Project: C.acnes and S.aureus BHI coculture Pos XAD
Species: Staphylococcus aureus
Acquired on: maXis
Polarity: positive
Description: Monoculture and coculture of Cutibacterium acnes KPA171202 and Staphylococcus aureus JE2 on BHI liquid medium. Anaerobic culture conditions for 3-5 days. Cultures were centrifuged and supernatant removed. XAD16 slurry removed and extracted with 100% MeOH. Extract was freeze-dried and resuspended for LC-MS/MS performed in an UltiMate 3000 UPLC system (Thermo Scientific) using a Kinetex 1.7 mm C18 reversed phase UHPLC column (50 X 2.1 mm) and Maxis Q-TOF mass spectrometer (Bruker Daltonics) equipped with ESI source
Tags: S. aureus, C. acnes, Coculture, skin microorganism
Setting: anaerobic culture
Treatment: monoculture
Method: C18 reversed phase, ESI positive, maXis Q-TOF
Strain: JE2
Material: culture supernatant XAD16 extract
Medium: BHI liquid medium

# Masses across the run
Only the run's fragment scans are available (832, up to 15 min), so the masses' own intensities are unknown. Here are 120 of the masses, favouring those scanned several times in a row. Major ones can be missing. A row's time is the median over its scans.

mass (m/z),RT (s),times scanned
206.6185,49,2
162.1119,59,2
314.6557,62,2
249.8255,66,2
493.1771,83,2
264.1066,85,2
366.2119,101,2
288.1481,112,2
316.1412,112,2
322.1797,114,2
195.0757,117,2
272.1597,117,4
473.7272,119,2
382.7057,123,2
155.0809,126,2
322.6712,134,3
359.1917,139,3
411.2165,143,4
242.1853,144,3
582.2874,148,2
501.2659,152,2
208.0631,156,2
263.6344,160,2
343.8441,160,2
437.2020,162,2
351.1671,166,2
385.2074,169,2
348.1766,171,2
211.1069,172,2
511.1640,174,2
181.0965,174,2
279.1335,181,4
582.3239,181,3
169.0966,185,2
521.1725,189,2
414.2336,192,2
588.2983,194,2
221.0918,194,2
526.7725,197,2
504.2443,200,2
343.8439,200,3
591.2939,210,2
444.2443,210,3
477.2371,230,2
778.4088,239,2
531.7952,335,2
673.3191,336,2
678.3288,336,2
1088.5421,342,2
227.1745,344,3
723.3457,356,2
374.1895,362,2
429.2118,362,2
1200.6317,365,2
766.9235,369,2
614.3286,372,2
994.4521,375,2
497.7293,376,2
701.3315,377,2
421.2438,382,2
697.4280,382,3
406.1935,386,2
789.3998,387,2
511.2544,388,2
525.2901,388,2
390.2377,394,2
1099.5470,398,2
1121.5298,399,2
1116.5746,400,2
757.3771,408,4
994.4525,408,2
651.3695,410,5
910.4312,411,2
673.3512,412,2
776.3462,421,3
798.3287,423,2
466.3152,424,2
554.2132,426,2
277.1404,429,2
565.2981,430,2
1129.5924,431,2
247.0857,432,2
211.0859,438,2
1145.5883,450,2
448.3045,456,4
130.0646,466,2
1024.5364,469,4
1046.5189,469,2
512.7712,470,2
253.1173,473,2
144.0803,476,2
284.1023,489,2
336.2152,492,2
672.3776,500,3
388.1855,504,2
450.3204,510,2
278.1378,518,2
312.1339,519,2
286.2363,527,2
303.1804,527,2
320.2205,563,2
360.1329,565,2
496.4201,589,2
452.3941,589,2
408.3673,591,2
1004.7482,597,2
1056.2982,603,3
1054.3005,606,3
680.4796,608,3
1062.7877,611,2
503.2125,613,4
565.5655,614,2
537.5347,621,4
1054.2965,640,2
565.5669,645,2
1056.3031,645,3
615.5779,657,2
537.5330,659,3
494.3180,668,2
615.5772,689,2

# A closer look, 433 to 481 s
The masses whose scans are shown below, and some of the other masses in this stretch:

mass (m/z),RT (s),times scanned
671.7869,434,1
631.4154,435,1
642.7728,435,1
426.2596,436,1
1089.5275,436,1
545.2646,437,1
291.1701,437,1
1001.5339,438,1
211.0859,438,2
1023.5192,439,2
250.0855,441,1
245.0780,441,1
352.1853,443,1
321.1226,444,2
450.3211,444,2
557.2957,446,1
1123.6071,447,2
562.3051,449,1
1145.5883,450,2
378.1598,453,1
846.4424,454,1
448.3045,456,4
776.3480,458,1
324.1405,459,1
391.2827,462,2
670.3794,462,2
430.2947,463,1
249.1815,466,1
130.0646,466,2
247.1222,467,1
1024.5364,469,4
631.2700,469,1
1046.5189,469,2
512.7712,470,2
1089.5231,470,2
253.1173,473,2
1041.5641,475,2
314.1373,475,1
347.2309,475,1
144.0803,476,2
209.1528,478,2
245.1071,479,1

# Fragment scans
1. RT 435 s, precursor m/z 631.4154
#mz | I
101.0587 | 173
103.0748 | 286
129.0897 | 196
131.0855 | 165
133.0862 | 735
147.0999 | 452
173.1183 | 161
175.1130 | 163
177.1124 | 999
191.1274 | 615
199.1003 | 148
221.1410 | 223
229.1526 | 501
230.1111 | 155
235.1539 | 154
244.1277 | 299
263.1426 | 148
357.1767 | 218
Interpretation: Fragments with one fitting formula: 133.0862 C6H13O3+, 131.0855 C10H11+. Commonly read as 133.0862 (polyethylene glycol unit), though other structures fit.

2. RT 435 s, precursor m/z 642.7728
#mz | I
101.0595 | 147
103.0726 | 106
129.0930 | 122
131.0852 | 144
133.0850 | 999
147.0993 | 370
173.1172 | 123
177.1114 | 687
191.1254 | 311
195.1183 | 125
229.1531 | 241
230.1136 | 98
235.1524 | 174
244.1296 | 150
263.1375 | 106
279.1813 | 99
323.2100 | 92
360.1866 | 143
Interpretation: Fragments with one fitting formula: 173.1172 C9H17O3+, 131.0852 C10H11+, 101.0595 C5H9O2+.

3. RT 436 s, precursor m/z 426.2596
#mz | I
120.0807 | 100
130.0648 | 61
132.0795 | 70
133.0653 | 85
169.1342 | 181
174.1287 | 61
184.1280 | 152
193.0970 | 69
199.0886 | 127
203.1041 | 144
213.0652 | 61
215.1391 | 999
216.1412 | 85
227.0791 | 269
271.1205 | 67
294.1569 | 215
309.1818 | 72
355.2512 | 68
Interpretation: Ion formula probably C21H36N3O6+. This scan alone may not settle the call.
Fragment ions: m/z 120.0807 C8H10N+ | m/z 130.0648 C9H8N+ | m/z 132.0795 C9H10N+ | m/z 193.0970 C10H13N2O2+ | m/z 203.1041 C11H13N3O+• | m/z 213.0652 C12H9N2O2+ | m/z 215.1391 C10H19N2O3+ | m/z 227.0791 C10H13NO5+• | m/z 294.1569 C15H22N2O4+•

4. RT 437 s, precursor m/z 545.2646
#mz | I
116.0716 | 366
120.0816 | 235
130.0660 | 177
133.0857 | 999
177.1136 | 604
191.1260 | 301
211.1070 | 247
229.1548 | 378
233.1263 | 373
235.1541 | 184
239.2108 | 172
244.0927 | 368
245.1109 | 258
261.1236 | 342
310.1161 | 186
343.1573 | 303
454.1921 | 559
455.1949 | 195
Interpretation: Fragments with one fitting formula: 133.0857 C6H13O3+. Commonly read as 133.0857 (polyethylene glycol unit), though other structures fit.

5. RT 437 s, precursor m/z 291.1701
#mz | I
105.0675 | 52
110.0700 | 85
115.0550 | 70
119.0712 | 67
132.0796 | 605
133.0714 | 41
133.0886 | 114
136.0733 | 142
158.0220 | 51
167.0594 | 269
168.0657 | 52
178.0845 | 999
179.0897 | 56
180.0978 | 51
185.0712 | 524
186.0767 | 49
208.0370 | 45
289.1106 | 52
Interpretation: The ion is C16H23N2O3+. This scan alone may not settle the call.

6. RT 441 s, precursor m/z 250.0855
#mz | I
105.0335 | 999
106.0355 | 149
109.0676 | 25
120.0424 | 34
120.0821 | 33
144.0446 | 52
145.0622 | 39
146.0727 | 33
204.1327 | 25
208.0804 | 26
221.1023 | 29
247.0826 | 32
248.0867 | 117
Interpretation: The ion is C16H12NO2+. This scan alone may not settle the call.
Fragment ions: m/z 105.0335 C7H5O+ | m/z 144.0446 C9H6NO+

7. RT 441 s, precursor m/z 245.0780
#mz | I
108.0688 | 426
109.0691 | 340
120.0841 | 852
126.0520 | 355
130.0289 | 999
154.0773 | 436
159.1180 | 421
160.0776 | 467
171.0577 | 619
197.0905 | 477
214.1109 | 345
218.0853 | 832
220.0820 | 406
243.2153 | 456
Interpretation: Ion formula probably C12H14NaO4+. This scan alone may not settle the call. Much of the strong signal is not assigned to this ion.

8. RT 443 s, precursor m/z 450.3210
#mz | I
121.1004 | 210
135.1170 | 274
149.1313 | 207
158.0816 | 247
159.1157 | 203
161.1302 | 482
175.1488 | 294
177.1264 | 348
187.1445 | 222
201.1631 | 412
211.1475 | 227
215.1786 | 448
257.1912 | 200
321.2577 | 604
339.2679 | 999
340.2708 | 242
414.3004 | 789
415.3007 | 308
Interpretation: [M+H]+ of C26H43NO5; best candidate, uncertain: Glycoursodeoxycholic acid, CC(CCC(=O)NCC(=O)O)C1CCC2C3C(O)CC4CC(O)CCC4(C)C3CCC12C.
Chance of each structure for C26H43NO5 [M+H]+: Glycoursodeoxycholic acid, CC(CCC(=O)NCC(=O)O)C1CCC2C3C(O)CC4CC(O)CCC4(C)C3CCC12C (0.53) | glycodeoxycholic acid, CC(CCC(=O)NCC(=O)O)C1CCC2C3CCC4CC(O)CCC4(C)C3CC(O)C12C (0.03) | other (0.44)
Fragment ions: m/z 121.1004 C9H13+ | m/z 135.1170 C10H15+ | m/z 149.1313 C11H17+ | m/z 159.1157 C12H15+ | m/z 177.1264 C12H17O+ | m/z 201.1631 C15H21+ | m/z 211.1475 C16H19+ | m/z 215.1786 C16H23+ | m/z 321.2577 C24H33+ | m/z 339.2679 C24H35O+ | m/z 414.3004 C26H40NO3+

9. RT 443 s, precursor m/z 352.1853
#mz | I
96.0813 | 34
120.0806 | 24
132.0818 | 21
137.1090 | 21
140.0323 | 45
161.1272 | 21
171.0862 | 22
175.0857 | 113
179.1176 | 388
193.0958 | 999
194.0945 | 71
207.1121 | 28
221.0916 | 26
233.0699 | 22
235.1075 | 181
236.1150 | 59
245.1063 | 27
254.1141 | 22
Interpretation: Ion formula probably C17H26N3O5+.
Fragment ions: m/z 175.0857 C10H11N2O+ | m/z 179.1176 C10H15N2O+ | m/z 193.0958 C10H13N2O2+ | m/z 235.1075 C12H15N2O3+

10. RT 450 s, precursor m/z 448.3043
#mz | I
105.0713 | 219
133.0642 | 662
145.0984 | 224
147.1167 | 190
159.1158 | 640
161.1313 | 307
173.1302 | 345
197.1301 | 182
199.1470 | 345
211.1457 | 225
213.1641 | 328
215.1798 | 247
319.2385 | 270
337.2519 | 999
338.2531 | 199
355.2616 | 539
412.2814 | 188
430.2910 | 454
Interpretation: The ion is C26H42NO5+. This scan alone may not settle the call.
Chance of each structure: glycohyocholic acid, CC(CCC(=O)NCC(=O)O)C1CCC2C3C(O)C(O)C4CC(O)CCC4(C)C3CCC12C as [M+H-H2O]+ (0.07) | 7-oxo-glycolithocholate, CC(CCC(=O)NCC(=O)O)C1CCC2C3C(=O)CC4CC(O)CCC4(C)C3CCC12C as [M+H]+ (0.03) | other (0.90)
Fragment ions: m/z 133.0642 C9H9O+ | m/z 147.1167 C11H15+ | m/z 159.1158 C12H15+ | m/z 161.1313 C12H17+ | m/z 199.1470 C15H19+ | m/z 337.2519 C24H33O+ | m/z 355.2616 C24H35O2+ | m/z 412.2814 C26H38NO3+

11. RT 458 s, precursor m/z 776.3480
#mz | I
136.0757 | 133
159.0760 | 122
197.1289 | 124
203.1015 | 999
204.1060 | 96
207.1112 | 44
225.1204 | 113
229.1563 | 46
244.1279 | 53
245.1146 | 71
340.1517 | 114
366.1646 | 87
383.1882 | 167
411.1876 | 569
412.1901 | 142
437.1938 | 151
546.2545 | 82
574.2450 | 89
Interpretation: C35H50N7O13+; most likely C35H49N7O13 as [M+H]+. No structure assigned.
Fragment ions: m/z 136.0757 C8H10NO+ | m/z 159.0760 C6H11N2O3+ | m/z 203.1015 C8H15N2O4+ | m/z 207.1112 C11H15N2O2+ | m/z 244.1279 C10H18N3O4+

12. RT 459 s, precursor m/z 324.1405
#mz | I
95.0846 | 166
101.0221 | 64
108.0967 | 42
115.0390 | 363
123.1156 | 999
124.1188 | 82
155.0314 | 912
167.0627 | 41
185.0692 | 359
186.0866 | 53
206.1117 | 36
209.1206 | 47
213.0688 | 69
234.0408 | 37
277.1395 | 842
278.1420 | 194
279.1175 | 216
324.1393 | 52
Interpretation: C14H23NNaO6+; most likely C14H23NO6 as [M+Na]+. No structure assigned.
Fragment ions: m/z 95.0846 C7H11+ | m/z 101.0221 C4H5O3+ | m/z 115.0390 C5H7O3+ | m/z 123.1156 C9H15+ | m/z 155.0314 C5H8NaO4+ | m/z 324.1393 precursor

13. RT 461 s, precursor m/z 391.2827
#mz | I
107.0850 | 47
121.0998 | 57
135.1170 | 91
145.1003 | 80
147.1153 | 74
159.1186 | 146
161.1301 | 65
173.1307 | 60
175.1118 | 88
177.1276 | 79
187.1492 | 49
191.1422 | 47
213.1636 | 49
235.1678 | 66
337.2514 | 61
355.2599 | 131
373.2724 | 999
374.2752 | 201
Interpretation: The ion is C24H39O4+.
Fragment ions: m/z 107.0850 C8H11+ | m/z 121.0998 C9H13+ | m/z 135.1170 C10H15+ | m/z 145.1003 C11H13+ | m/z 147.1153 C11H15+ | m/z 175.1118 C12H15O+ | m/z 177.1276 C12H17O+ | m/z 191.1422 C13H19O+ | m/z 213.1636 C16H21+ | m/z 235.1678 C15H23O2+ | m/z 337.2514 C24H33O+ | m/z 355.2599 C24H35O2+ | m/z 373.2724 C24H37O3+

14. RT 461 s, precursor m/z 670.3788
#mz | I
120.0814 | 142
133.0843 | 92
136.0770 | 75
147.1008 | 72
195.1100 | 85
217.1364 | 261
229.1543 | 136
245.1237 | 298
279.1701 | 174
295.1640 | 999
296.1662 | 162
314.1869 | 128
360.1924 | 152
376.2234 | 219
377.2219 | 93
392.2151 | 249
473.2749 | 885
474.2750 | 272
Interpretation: C35H52N5O8+; most likely C35H51N5O8 as [M+H]+. No structure assigned. Likely class: Polypeptides.
Fragment ions: m/z 147.1008 C7H15O3+ | m/z 229.1543 C11H21N2O3+ | m/z 245.1237 C9H17N4O4+ | m/z 279.1701 C15H23N2O3+ | m/z 295.1640 C15H23N2O4+ | m/z 314.1869 C20H26O3+• | m/z 377.2219 C24H29N2O2+ | m/z 392.2151 C20H30N3O5+ | m/z 473.2749 C25H37N4O5+

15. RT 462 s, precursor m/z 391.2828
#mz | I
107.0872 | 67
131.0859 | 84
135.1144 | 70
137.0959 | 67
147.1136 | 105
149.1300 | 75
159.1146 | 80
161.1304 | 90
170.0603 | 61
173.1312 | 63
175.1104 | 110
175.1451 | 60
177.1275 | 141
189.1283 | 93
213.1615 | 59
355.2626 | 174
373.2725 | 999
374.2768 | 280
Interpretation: [M+H]+ of C24H38O4; a weak lead is CC(CCC(=O)O)C1CCC2C3CC(=O)C4CC(O)CCC4(C)C3CCC12C or something close to it. This scan alone may not settle the call.
Chance of each structure for C24H38O4 [M+H]+: CC(CCC(=O)O)C1CCC2C3CC(=O)C4CC(O)CCC4(C)C3CCC12C (0.43) | 3a,7k-chenodeoxy-cholic-acid, CC(CCC(=O)O)C1CCC2C3C(=O)CC4CC(O)CCC4(C)C3CCC12C (0.09) | 3beta-Hydroxy-11-oxo-5beta-cholan-24-oic Acid, CC(CCC(=O)O)C1CCC2C3CCC4CC(O)CCC4(C)C3C(=O)CC12C (0.07) | CC(CCC(=O)O)C1CCC2C3CCC4CC(O)C(=O)CC4(C)C3CCC12C (0.03) | other (0.38)
Fragment ions: m/z 131.0859 C10H11+ | m/z 137.0959 C9H13O+ | m/z 173.1312 C13H17+ | m/z 175.1104 C12H15O+ | m/z 177.1275 C12H17O+ | m/z 355.2626 C24H35O2+ | m/z 373.2725 C24H37O3+

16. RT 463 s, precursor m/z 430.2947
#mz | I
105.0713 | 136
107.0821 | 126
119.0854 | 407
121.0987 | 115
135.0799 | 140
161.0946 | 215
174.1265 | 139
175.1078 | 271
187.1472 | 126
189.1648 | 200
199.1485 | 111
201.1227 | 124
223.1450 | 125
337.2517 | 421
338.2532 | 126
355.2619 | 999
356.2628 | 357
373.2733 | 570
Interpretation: Ion formula probably C26H40NO4+.
Fragment ions: m/z 119.0854 C9H11+ | m/z 135.0799 C9H11O+ | m/z 161.0946 C11H13O+ | m/z 174.1265 C12H16N+ | m/z 187.1472 C14H19+ | m/z 337.2517 C24H33O+ | m/z 355.2619 C24H35O2+ | m/z 373.2733 C24H37O3+

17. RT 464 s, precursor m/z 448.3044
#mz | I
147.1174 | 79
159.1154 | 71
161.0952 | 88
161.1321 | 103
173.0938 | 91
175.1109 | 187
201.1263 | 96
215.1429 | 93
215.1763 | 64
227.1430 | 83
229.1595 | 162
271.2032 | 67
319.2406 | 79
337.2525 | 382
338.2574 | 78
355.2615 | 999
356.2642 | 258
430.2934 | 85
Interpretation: The ion is C26H42NO5+. Likely class: Steroids and steroid derivatives.
Fragment ions: m/z 159.1154 C12H15+ | m/z 161.0952 C11H13O+ | m/z 161.1321 C12H17+ | m/z 175.1109 C12H15O+ | m/z 201.1263 C14H17O+ | m/z 215.1429 C15H19O+ | m/z 227.1430 C16H19O+ | m/z 271.2032 C19H27O+ | m/z 319.2406 C24H31+ | m/z 337.2525 C24H33O+ | m/z 355.2615 C24H35O2+ | m/z 430.2934 C26H40NO4+

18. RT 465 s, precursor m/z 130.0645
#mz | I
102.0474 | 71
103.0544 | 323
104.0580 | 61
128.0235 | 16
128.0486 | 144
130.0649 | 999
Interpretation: The ion is C9H8N+.
Fragment ions: m/z 103.0544 C8H7+ | m/z 130.0649 precursor

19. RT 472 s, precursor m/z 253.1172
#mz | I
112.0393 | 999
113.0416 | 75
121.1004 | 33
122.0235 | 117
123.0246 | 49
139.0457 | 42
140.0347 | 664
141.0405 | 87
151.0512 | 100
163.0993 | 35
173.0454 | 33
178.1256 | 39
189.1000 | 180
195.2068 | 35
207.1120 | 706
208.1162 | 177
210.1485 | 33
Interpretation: Neutral losses: CH2O2 to 207.1120. Fragments with one fitting formula: 112.0393 C5H6NO2+.

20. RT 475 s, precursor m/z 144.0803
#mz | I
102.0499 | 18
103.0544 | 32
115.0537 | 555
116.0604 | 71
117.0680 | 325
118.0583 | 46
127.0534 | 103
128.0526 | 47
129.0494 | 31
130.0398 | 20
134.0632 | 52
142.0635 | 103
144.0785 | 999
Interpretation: Neutral losses: NH3 to 127.0534. Fragments with one fitting formula: 127.0534 C10H7+, 115.0537 C9H7+, 103.0544 C8H7+.

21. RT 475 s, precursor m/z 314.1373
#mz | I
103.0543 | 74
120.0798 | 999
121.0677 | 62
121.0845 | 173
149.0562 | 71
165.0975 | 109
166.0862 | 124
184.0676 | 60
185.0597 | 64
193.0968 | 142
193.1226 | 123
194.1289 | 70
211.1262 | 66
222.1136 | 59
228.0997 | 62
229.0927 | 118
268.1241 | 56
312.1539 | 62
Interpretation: C18H20NO4+; most likely C18H19NO4 as [M+H]+. No structure assigned. Likely class: Carboxylic acids and derivatives.
Chance of each structure for C18H19NO4 [M+H]+: O=C(CCc1ccc(O)cc1)NC(Cc1ccccc1)C(=O)O (0.14) | 2-[[2-(4-methoxyphenyl)acetyl]amino]-3-phenylpropanoic acid, COc1ccc(CC(=O)NC(Cc2ccccc2)C(=O)O)cc1 (0.07) | 2-(3-phenoxypropanoylamino)-3-phenylpropanoic acid, O=C(CCOc1ccccc1)NC(Cc1ccccc1)C(=O)O (0.04) | 2-[[2-(3-methoxyphenyl)acetyl]amino]-3-phenylpropanoic acid, COc1cccc(CC(=O)NC(Cc2ccccc2)C(=O)O)c1 (0.04) | other (0.71)
Fragment ions: m/z 103.0543 C8H7+ | m/z 120.0798 C8H10N+ | m/z 166.0862 C9H12NO2+ | m/z 185.0597 C12H9O2+ | m/z 228.0997 C14H14NO2+

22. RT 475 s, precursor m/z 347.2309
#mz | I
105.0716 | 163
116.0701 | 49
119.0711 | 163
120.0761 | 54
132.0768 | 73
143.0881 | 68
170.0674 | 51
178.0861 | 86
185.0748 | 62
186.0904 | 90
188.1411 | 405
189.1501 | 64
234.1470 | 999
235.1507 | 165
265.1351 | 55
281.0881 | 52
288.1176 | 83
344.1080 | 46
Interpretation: Ion formula probably C20H31N2O3+. This scan alone may not settle the call.
Fragment ions: m/z 116.0701 C5H10NO2+ | m/z 178.0861 C10H12NO2+ | m/z 186.0904 C12H12NO+ | m/z 234.1470 C14H20NO2+

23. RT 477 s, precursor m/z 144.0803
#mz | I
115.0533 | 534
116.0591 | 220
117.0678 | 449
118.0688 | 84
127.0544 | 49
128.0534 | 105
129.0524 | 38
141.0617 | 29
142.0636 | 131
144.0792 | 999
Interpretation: The ion is C10H10N+. This scan alone may not settle the call.

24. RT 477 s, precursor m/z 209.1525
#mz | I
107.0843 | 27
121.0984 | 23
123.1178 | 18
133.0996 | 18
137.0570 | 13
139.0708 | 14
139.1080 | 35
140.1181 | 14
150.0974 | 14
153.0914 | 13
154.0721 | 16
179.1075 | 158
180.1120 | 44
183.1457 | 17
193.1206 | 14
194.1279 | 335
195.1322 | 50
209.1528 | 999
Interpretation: The ion is C13H21O2+. This scan alone may not settle the call.

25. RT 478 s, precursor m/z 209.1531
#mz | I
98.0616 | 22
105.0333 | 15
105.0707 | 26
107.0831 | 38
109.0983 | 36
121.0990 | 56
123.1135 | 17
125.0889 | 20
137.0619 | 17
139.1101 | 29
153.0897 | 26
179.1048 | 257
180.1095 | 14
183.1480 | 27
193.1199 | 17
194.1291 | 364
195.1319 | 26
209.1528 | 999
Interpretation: C13H21O2+; most likely C13H20O2 as [M+H]+. No structure assigned. This scan alone may not settle the call.
Fragment ions: m/z 105.0333 C7H5O+ | m/z 153.0897 C9H13O2+ | m/z 194.1291 C12H18O2+• | m/z 209.1528 precursor

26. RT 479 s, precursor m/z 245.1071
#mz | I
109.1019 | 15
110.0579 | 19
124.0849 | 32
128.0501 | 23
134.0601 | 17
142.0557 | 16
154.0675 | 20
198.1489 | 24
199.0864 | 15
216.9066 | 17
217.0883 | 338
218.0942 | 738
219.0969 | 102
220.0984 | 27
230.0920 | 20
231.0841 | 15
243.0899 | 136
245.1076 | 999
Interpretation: Ion formula probably C17H13N2+. This scan alone may not settle the call.

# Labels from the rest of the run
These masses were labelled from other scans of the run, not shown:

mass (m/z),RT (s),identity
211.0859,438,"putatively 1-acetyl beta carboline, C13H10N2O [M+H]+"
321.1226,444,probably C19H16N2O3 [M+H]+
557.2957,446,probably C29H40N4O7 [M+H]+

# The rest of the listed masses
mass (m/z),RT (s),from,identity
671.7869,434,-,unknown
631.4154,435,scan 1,unknown
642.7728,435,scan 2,unknown
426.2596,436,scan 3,tentatively C21H36N3O6+
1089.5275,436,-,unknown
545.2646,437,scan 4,unknown
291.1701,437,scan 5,probably C16H23N2O3+
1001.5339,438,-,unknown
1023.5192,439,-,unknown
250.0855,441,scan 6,probably C16H12NO2+
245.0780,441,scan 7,tentatively C12H14NaO4+ (the spectrum may be mixed)
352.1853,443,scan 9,tentatively C17H26N3O5+
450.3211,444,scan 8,"tentatively Glycoursodeoxycholic acid, C26H43NO5 [M+H]+"
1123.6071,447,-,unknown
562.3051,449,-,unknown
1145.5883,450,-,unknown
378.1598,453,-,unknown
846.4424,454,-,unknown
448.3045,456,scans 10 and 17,probably C26H42NO5+
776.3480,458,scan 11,probably C35H49N7O13 [M+H]+
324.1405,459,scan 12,probably C14H23NO6 [M+Na]+
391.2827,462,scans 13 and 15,"tentatively CC(CCC(=O)O)C1CCC2C3CC(=O)C4CC(O)CCC4(C)C3CCC12C or an isomer, C24H38O4 [M+H]+"
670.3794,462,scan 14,probably C35H51N5O8 [M+H]+
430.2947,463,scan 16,tentatively C26H40NO4+
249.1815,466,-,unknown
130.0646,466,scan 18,C9H8N+
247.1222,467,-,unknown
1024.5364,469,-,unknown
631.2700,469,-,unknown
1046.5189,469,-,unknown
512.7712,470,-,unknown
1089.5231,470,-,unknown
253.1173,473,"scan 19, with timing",probably [M+2Na-H]+ of the molecule that gives 209.1528 (C13H20O2)
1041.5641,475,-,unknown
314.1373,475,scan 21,probably C18H19NO4 [M+H]+
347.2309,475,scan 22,tentatively C20H31N2O3+
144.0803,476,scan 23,probably C10H10N+
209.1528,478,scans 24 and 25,probably C13H20O2 [M+H]+
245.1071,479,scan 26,tentatively C17H13N2+

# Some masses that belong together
- At 478 s, 2 masses probably come from one molecule, C13H20O2: 209.1528 [M+H]+ and 253.1173 [M+2Na-H]+.